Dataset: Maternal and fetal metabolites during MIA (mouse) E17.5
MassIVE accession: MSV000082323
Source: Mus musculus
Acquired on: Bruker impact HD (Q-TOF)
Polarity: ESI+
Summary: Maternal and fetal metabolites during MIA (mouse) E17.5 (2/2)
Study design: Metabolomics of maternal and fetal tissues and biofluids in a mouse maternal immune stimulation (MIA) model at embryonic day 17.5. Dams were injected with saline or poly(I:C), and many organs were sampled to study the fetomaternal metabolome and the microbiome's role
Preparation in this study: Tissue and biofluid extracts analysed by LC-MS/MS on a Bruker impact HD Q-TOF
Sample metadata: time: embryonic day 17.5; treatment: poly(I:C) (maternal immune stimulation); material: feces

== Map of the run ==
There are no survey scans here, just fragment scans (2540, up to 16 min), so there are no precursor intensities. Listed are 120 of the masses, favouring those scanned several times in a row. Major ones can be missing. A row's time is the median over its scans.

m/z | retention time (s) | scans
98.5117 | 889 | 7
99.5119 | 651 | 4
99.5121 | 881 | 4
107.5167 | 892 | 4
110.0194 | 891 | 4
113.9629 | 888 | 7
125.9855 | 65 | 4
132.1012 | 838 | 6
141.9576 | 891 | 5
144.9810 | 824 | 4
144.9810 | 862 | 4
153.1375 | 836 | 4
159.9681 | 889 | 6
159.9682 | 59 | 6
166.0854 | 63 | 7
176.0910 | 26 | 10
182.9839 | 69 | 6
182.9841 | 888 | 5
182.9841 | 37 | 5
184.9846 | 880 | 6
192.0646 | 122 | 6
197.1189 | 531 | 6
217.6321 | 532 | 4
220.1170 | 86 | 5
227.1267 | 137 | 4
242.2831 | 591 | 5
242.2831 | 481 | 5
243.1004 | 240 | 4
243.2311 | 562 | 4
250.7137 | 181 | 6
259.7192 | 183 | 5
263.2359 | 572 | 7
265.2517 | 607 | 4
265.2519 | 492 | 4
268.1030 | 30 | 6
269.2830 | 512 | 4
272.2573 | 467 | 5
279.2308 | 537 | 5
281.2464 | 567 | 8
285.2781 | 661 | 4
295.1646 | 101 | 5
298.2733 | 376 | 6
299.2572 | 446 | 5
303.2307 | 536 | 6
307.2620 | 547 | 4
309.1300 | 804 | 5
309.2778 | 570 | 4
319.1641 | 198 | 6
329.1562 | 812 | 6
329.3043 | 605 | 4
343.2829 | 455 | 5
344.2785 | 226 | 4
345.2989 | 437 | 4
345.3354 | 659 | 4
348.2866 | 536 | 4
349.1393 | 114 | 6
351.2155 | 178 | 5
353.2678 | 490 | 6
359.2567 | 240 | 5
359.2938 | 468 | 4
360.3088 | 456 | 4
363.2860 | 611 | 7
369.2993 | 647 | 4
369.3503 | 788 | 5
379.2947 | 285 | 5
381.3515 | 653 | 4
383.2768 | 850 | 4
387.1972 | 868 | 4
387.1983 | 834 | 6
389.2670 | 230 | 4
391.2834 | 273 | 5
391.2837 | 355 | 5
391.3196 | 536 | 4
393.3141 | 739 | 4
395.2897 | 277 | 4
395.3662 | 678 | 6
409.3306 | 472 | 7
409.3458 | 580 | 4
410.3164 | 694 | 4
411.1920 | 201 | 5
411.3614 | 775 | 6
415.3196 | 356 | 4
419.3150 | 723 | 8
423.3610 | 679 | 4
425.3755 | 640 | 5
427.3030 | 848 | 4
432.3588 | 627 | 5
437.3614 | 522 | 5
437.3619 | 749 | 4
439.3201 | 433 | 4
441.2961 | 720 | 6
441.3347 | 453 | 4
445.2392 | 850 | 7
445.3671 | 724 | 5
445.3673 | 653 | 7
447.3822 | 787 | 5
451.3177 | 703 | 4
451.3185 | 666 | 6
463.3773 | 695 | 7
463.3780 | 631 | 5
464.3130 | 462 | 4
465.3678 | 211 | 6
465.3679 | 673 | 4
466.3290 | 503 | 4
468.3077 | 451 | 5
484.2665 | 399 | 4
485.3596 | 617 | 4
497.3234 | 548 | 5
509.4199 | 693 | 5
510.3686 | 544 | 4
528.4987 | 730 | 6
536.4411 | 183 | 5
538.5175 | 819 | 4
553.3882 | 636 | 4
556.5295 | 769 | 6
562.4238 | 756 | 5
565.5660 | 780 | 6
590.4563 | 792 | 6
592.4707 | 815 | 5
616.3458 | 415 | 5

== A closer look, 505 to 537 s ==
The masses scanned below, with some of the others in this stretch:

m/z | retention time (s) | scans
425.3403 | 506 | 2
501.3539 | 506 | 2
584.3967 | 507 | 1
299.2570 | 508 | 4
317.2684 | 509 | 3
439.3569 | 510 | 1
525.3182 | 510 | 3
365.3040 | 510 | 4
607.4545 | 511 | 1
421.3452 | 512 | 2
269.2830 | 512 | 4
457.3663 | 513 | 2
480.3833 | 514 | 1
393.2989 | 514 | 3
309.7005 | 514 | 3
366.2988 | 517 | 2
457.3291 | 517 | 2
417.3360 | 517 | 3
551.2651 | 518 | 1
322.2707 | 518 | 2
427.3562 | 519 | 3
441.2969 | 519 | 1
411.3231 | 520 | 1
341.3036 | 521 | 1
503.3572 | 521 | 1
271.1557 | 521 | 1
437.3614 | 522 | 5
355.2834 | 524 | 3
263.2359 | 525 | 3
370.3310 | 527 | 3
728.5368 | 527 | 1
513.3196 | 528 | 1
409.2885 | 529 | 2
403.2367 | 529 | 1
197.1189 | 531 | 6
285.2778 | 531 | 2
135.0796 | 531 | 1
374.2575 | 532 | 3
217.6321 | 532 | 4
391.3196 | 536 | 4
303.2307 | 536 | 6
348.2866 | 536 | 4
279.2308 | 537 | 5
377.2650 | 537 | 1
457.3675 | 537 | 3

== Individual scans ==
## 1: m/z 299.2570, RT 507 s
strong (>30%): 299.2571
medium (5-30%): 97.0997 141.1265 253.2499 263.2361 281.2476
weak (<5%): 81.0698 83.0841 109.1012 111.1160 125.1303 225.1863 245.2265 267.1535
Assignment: Composition C18H35O3+; not identified further. (p = 1.00).
Peaks: 81.0698 C6H9+; 83.0841 C6H11+; 97.0997 C7H13+; 109.1012 C8H13+ (C10H22O3 lost); 111.1160 C8H15+ (C10H20O3 lost); 141.1265 C9H17O+ (C9H18O2 lost); 245.2265 C18H29+ (3 H2O lost); 253.2499 C17H33O+ (CH2O2 lost); 263.2361 C18H31O+ (2 H2O lost); 281.2476 C18H33O2+ (H2O lost); 299.2571 C18H35O3+ (precursor)

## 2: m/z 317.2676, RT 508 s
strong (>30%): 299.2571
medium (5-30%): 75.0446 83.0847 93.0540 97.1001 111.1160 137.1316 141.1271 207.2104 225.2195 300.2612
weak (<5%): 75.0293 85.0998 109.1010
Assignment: Likely formula C18H36O4 ([M+H]+, ion C18H37O4+). (p = 0.98).
Peaks: 75.0446 C3H7O2+; 83.0847 C6H11+; 85.0998 C6H13+; 93.0540 C3H9O3+; 97.1001 C7H13+; 109.1010 C8H13+; 111.1160 C8H15+; 137.1316 C10H17+; 141.1271 C9H17O+ (C9H20O3 lost); 207.2104 C15H27+; 225.2195 C15H29O+ (C3H8O3 lost); 299.2571 C18H35O3+ (H2O lost)

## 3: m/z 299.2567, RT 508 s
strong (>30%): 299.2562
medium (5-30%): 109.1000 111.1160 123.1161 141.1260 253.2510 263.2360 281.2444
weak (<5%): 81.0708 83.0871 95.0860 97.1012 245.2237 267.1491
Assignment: Comes out with scan 2, and the two masses fit one molecule, C18H36O4, as [M+H]+ there and [M+H-H2O]+ here. So this ion is probably C18H35O3+.
Peaks: 95.0860 C7H11+; 97.1012 C7H13+; 109.1000 C8H13+ (C10H22O3 lost); 111.1160 C8H15+ (C10H20O3 lost); 123.1161 C9H15+ (C9H20O3 lost); 141.1260 C9H17O+ (C9H18O2 lost); 245.2237 C18H29+ (3 H2O lost); 253.2510 C17H33O+ (CH2O2 lost); 263.2360 C18H31O+ (2 H2O lost); 281.2444 C18H33O2+ (H2O lost); 299.2562 C18H35O3+ (precursor)

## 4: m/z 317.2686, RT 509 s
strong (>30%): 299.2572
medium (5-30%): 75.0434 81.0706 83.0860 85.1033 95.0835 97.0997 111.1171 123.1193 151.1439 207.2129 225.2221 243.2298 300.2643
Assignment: Level 3: C18H36O4 | [M+H]+ | MG 15:0 or isomer. Branching and the place of the chain on the backbone are not determined. Compound class: monoacylglycerol.
Peaks: 75.0434 C3H7O2+; 83.0860 C6H11+; 97.0997 C7H13+; 111.1171 C8H15+; 243.2298 C15H31O2+ (C3H6O2 lost); 299.2572 C18H35O3+ (H2O lost)

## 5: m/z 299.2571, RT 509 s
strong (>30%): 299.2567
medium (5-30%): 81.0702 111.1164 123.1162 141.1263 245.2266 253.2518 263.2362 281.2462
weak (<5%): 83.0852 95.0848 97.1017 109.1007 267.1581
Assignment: Elutes with scan 4, and together they fit one molecule, C18H36O4, as [M+H]+ there and [M+H-H2O]+ here. The ion is then C18H35O3+.
Peaks: 81.0702 C6H9+; 83.0852 C6H11+; 95.0848 C7H11+; 97.1017 C7H13+; 109.1007 C8H13+ (C10H22O3 lost); 111.1164 C8H15+ (C10H20O3 lost); 123.1162 C9H15+ (C9H20O3 lost); 141.1263 C9H17O+ (C9H18O2 lost); 245.2266 C18H29+ (3 H2O lost); 253.2518 C17H33O+ (CH2O2 lost); 263.2362 C18H31O+ (2 H2O lost); 281.2462 C18H33O2+ (H2O lost); 299.2567 C18H35O3+ (precursor)

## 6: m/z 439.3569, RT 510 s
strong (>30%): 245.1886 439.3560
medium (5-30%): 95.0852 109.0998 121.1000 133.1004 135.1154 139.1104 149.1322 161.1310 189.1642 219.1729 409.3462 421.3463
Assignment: Composition C30H47O2+; not identified further. (p = 1.00).
Peaks: 95.0852 C7H11+; 109.0998 C8H13+; 121.1000 C9H13+; 133.1004 C10H13+; 135.1154 C10H15+; 139.1104 C9H15O+; 149.1322 C11H17+; 161.1310 C12H17+; 219.1729 C15H23O+; 245.1886 C17H25O+ (C13H22O lost); 409.3462 C29H45O+ (CH2O lost); 421.3463 C30H45O+ (H2O lost); 439.3560 C30H47O2+ (precursor)

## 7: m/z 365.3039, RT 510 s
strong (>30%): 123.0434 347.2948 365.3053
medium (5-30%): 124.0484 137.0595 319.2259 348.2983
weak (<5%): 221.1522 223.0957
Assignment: Likely formula C23H40O3 ([M+H]+, ion C23H41O3+). (p = 0.97).
Peaks: 123.0434 C7H7O2+; 137.0595 C8H9O2+; 347.2948 C23H39O2+ (H2O lost); 365.3053 C23H41O3+ (precursor)
Structure candidates for C23H40O3 [M+H]+, most likely first: 5-[(2R)-2-hydroxyheptadecyl]benzene-1,3-diol, CCCCCCCCCCCCCCCC(O)Cc1cc(O)cc(O)c1: 0.04; Hansfordiol A, CC(O)CCCCCCCCCCCCCCCc1cc(O)cc(O)c1: 0.03; Hansfordiol C, CCC(O)CCCCCCCCCCCCCCc1cc(O)cc(O)c1: 0.03; other: 0.90

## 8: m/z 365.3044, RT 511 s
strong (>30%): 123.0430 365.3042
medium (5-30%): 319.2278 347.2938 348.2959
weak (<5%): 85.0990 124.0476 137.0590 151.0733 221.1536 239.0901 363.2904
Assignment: Likely formula C23H40O3 ([M+H]+, ion C23H41O3+). (p = 0.96).
Peaks: 123.0430 C7H7O2+; 347.2938 C23H39O2+ (H2O lost); 365.3042 C23H41O3+ (precursor)
Structure candidates for C23H40O3 [M+H]+, most likely first: 5-[(2R)-2-hydroxyheptadecyl]benzene-1,3-diol, CCCCCCCCCCCCCCCC(O)Cc1cc(O)cc(O)c1: 0.04; Hansfordiol A, CC(O)CCCCCCCCCCCCCCCc1cc(O)cc(O)c1: 0.03; Hansfordiol C, CCC(O)CCCCCCCCCCCCCCc1cc(O)cc(O)c1: 0.03; other: 0.90

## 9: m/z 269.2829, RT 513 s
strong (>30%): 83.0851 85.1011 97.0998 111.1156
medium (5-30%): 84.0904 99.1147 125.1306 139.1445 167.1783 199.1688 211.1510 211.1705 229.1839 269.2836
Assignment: Formula candidates: C18H37O+ 0.78. Top candidate: [M+H]+ of C18H36O. Under C18H37O+: peaks explained: 167.1783 C12H23+, 111.1156 C8H15+, 97.0998 C7H13+, 85.1011 C6H13+, 83.0851 C6H11+. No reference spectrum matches.

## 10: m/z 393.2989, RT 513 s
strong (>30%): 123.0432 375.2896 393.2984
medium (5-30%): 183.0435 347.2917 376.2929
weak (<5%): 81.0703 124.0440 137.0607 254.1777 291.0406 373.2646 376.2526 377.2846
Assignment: Likely formula C24H40O4 ([M+H]+, ion C24H41O4+). (p = 0.93).
Peaks: 123.0432 C7H7O2+; 347.2917 C23H39O2+ (CH2O2 lost); 375.2896 C24H39O3+ (H2O lost); 393.2984 C24H41O4+ (precursor)

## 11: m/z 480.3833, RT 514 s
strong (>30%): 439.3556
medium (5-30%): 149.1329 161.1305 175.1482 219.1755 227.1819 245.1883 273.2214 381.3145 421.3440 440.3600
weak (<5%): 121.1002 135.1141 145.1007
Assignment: Formula candidates: C32H50NO2+ 0.70. Under C32H50NO2+: assigned product ions: 439.3556 C30H47O2+, 421.3440 C30H45O+, 381.3145 C27H41O+, 273.2214 C19H29O+, 245.1883 C17H25O+, 175.1482 C13H19+, 161.1305 C12H17+, 145.1007 C11H13+, 121.1002 C9H13+. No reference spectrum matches.

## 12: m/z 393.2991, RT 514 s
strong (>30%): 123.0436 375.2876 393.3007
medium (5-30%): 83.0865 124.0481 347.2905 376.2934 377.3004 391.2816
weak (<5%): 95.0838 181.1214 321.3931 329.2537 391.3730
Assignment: Likely formula C24H40O4 ([M+H]+, ion C24H41O4+). (p = 0.93).
Peaks: 123.0436 C7H7O2+; 347.2905 C23H39O2+ (CH2O2 lost); 375.2876 C24H39O3+ (H2O lost); 393.3007 C24H41O4+ (precursor)

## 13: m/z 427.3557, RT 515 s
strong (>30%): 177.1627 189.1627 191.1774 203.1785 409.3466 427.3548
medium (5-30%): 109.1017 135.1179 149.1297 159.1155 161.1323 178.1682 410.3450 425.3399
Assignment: Composition C29H47O2+; not identified further. (p = 1.00).
Peaks: 159.1155 C12H15+; 161.1323 C12H17+; 177.1627 C13H21+; 189.1627 C14H21+; 191.1774 C14H23+; 203.1785 C15H23+; 409.3466 C29H45O+ (H2O lost); 427.3548 C29H47O2+ (precursor)

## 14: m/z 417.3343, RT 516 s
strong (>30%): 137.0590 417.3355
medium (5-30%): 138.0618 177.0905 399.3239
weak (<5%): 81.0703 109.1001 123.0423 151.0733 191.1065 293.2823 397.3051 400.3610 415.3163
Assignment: Composition C27H45O3+; not identified further. (p = 0.98).
Peaks: 137.0590 C8H9O2+; 177.0905 C11H13O2+; 399.3239 C27H43O2+ (H2O lost); 417.3355 C27H45O3+ (precursor)

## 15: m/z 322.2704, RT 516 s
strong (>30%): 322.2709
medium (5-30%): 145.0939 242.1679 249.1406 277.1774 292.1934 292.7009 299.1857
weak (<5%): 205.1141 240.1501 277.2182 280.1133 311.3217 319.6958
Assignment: Best ion formula, uncertain: C18H37NNaO2+. This ion alone may not settle the call.

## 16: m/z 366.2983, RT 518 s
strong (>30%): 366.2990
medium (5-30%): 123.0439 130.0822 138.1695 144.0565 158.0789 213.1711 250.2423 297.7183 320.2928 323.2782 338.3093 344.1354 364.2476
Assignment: Best ion formula, uncertain: C22H40NO3+. A better scan would help confirm this.

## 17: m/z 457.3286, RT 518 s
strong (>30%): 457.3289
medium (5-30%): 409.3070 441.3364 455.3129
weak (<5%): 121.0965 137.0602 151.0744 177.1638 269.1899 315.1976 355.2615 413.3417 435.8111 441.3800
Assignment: Best ion formula, uncertain: C29H45O4+. A better scan would help confirm this.

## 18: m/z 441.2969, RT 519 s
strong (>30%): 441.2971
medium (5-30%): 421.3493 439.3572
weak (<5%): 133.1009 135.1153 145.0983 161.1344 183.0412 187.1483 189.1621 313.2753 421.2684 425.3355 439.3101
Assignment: Best ion formula, uncertain: C26H42NaO4+. This ion alone may not settle the call.

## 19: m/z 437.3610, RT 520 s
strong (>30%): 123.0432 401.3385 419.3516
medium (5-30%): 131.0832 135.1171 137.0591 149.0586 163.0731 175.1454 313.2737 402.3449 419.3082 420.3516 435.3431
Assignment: Likely formula C27H48O4 ([M+H]+, ion C27H49O4+). (p = 0.91).
Peaks: 123.0432 C7H7O2+; 135.1171 C10H15+; 137.0591 C8H9O2+; 149.0586 C9H9O2+; 313.2737 C19H37O3+ (C8H12O lost); 401.3385 C27H45O2+ (2 H2O lost); 402.3449 C27H46O2+•; 419.3516 C27H47O3+ (H2O lost)

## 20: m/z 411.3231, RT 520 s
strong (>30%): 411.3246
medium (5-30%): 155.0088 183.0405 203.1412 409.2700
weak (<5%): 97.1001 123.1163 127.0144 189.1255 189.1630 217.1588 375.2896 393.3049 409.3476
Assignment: Best ion formula, uncertain: C28H43O2+. A better scan would help confirm this.

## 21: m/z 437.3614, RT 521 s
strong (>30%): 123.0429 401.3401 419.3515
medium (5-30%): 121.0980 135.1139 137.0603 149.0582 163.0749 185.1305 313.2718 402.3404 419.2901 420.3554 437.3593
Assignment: Likely formula C27H48O4 ([M+H]+, ion C27H49O4+). (p = 0.98).
Peaks: 123.0429 C7H7O2+; 149.0582 C9H9O2+; 163.0749 C10H11O2+; 185.1305 C14H17+; 313.2718 C19H37O3+ (C8H12O lost); 401.3401 C27H45O2+ (2 H2O lost); 419.3515 C27H47O3+ (H2O lost); 437.3593 C27H49O4+ (precursor)

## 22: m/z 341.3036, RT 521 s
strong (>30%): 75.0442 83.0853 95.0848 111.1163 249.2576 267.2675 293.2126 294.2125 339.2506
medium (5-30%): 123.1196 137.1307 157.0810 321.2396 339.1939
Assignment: Fragments with one fitting formula: 111.1163 C8H15+, 95.0848 C7H11+, 83.0853 C6H11+, 75.0442 C3H7O2+. No confident formula. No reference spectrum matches.

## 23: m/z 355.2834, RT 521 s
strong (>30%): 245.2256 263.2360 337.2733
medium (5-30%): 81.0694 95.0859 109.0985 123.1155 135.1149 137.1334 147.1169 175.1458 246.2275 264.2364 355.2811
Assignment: MG 18:2, C21H38O4, [M+H]+ (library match).
Peaks: 81.0694 C6H9+; 95.0859 C7H11+; 123.1155 C9H15+; 147.1169 C11H15+; 245.2256 C18H29+; 263.2360 C18H31O+ (C3H8O3 lost); 337.2733 C21H37O3+ (H2O lost); 355.2811 C21H39O4+ (precursor)

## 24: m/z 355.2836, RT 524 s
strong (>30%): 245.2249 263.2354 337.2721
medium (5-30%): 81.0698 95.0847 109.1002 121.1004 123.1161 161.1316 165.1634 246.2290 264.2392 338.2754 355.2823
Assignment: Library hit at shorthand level: MG 18:2 | C21H38O4 | [M+H]+. Compound class: monoacylglycerol.
Peaks: 81.0698 C6H9+; 95.0847 C7H11+; 109.1002 C8H13+; 121.1004 C9H13+; 123.1161 C9H15+; 161.1316 C12H17+; 165.1634 C12H21+ (C9H18O4 lost); 245.2249 C18H29+; 263.2354 C18H31O+ (C3H8O3 lost); 337.2721 C21H37O3+ (H2O lost); 355.2823 C21H39O4+ (precursor)

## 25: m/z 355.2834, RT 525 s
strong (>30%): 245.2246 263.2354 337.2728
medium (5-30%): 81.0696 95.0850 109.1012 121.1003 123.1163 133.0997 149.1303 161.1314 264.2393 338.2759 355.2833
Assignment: MG 18:2, C21H38O4, [M+H]+ (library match). Double-bond position and branching are not determined.
Peaks: 81.0696 C6H9+; 95.0850 C7H11+; 109.1012 C8H13+; 121.1003 C9H13+; 123.1163 C9H15+; 133.0997 C10H13+; 161.1314 C12H17+; 245.2246 C18H29+; 263.2354 C18H31O+ (C3H8O3 lost); 337.2728 C21H37O3+ (H2O lost); 355.2833 C21H39O4+ (precursor)

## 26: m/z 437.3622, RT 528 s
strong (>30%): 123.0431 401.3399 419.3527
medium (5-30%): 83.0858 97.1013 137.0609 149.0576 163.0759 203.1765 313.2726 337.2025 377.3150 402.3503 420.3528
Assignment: Likely formula C27H48O4 ([M+H]+, ion C27H49O4+). A better scan would help confirm this. (p = 0.75).
Peaks: 83.0858 C6H11+; 97.1013 C7H13+; 123.0431 C7H7O2+; 313.2726 C19H37O3+ (C8H12O lost); 401.3399 C27H45O2+ (2 H2O lost)

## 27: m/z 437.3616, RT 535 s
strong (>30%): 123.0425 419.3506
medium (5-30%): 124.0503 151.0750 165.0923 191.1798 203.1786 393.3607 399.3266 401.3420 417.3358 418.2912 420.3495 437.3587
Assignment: Likely formula C27H48O4 ([M+H]+, ion C27H49O4+). (p = 0.80).
Peaks: 123.0425 C7H7O2+; 151.0750 C9H11O2+; 203.1786 C15H23+; 419.3506 C27H47O3+ (H2O lost); 437.3587 C27H49O4+ (precursor)

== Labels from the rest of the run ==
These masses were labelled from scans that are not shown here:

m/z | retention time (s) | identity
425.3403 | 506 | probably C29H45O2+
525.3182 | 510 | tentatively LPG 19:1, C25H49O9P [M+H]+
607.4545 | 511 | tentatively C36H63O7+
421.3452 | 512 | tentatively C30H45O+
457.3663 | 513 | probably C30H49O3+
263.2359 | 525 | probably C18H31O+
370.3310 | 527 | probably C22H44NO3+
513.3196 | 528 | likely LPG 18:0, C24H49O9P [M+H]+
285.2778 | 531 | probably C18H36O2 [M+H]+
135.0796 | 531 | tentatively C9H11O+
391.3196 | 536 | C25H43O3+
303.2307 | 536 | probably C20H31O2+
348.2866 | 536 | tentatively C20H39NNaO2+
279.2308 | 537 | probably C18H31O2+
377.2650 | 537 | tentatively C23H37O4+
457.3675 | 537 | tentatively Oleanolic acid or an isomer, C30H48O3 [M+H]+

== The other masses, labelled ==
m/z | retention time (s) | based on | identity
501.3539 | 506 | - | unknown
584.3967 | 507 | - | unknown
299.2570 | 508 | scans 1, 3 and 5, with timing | probably [M+H-H2O]+ of the molecule that gives 317.2684 (tentatively MG 15:0 or an isomer)
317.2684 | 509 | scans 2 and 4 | tentatively MG 15:0 or an isomer, C18H36O4 [M+H]+
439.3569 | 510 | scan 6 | C30H47O2+
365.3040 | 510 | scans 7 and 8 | probably C23H40O3 [M+H]+
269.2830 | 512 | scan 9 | unknown
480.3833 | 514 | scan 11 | unknown
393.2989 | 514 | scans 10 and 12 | probably C24H40O4 [M+H]+
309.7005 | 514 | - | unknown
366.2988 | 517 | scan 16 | tentatively C22H40NO3+
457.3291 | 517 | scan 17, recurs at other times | tentatively C29H45O4+ (perhaps background, or a peak's tail)
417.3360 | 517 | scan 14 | C27H45O3+
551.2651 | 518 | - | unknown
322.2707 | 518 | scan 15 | tentatively C18H37NNaO2+
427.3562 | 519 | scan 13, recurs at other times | C29H47O2+ (perhaps background, or a peak's tail)
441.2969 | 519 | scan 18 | tentatively C26H42NaO4+
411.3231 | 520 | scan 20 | tentatively C28H43O2+
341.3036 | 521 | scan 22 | unknown
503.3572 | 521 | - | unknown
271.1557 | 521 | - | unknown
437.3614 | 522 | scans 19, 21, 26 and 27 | probably C27H48O4 [M+H]+
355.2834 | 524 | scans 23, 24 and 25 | putatively MG 18:2, C21H38O4 [M+H]+
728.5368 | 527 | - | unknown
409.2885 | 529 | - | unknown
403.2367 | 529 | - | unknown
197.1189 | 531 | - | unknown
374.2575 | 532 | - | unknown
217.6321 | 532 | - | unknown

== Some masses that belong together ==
- At 509 s, 2 masses probably come from one molecule, tentatively MG 15:0 or an isomer (C18H36O4): 317.2684 [M+H]+ and 299.2570 [M+H-H2O]+.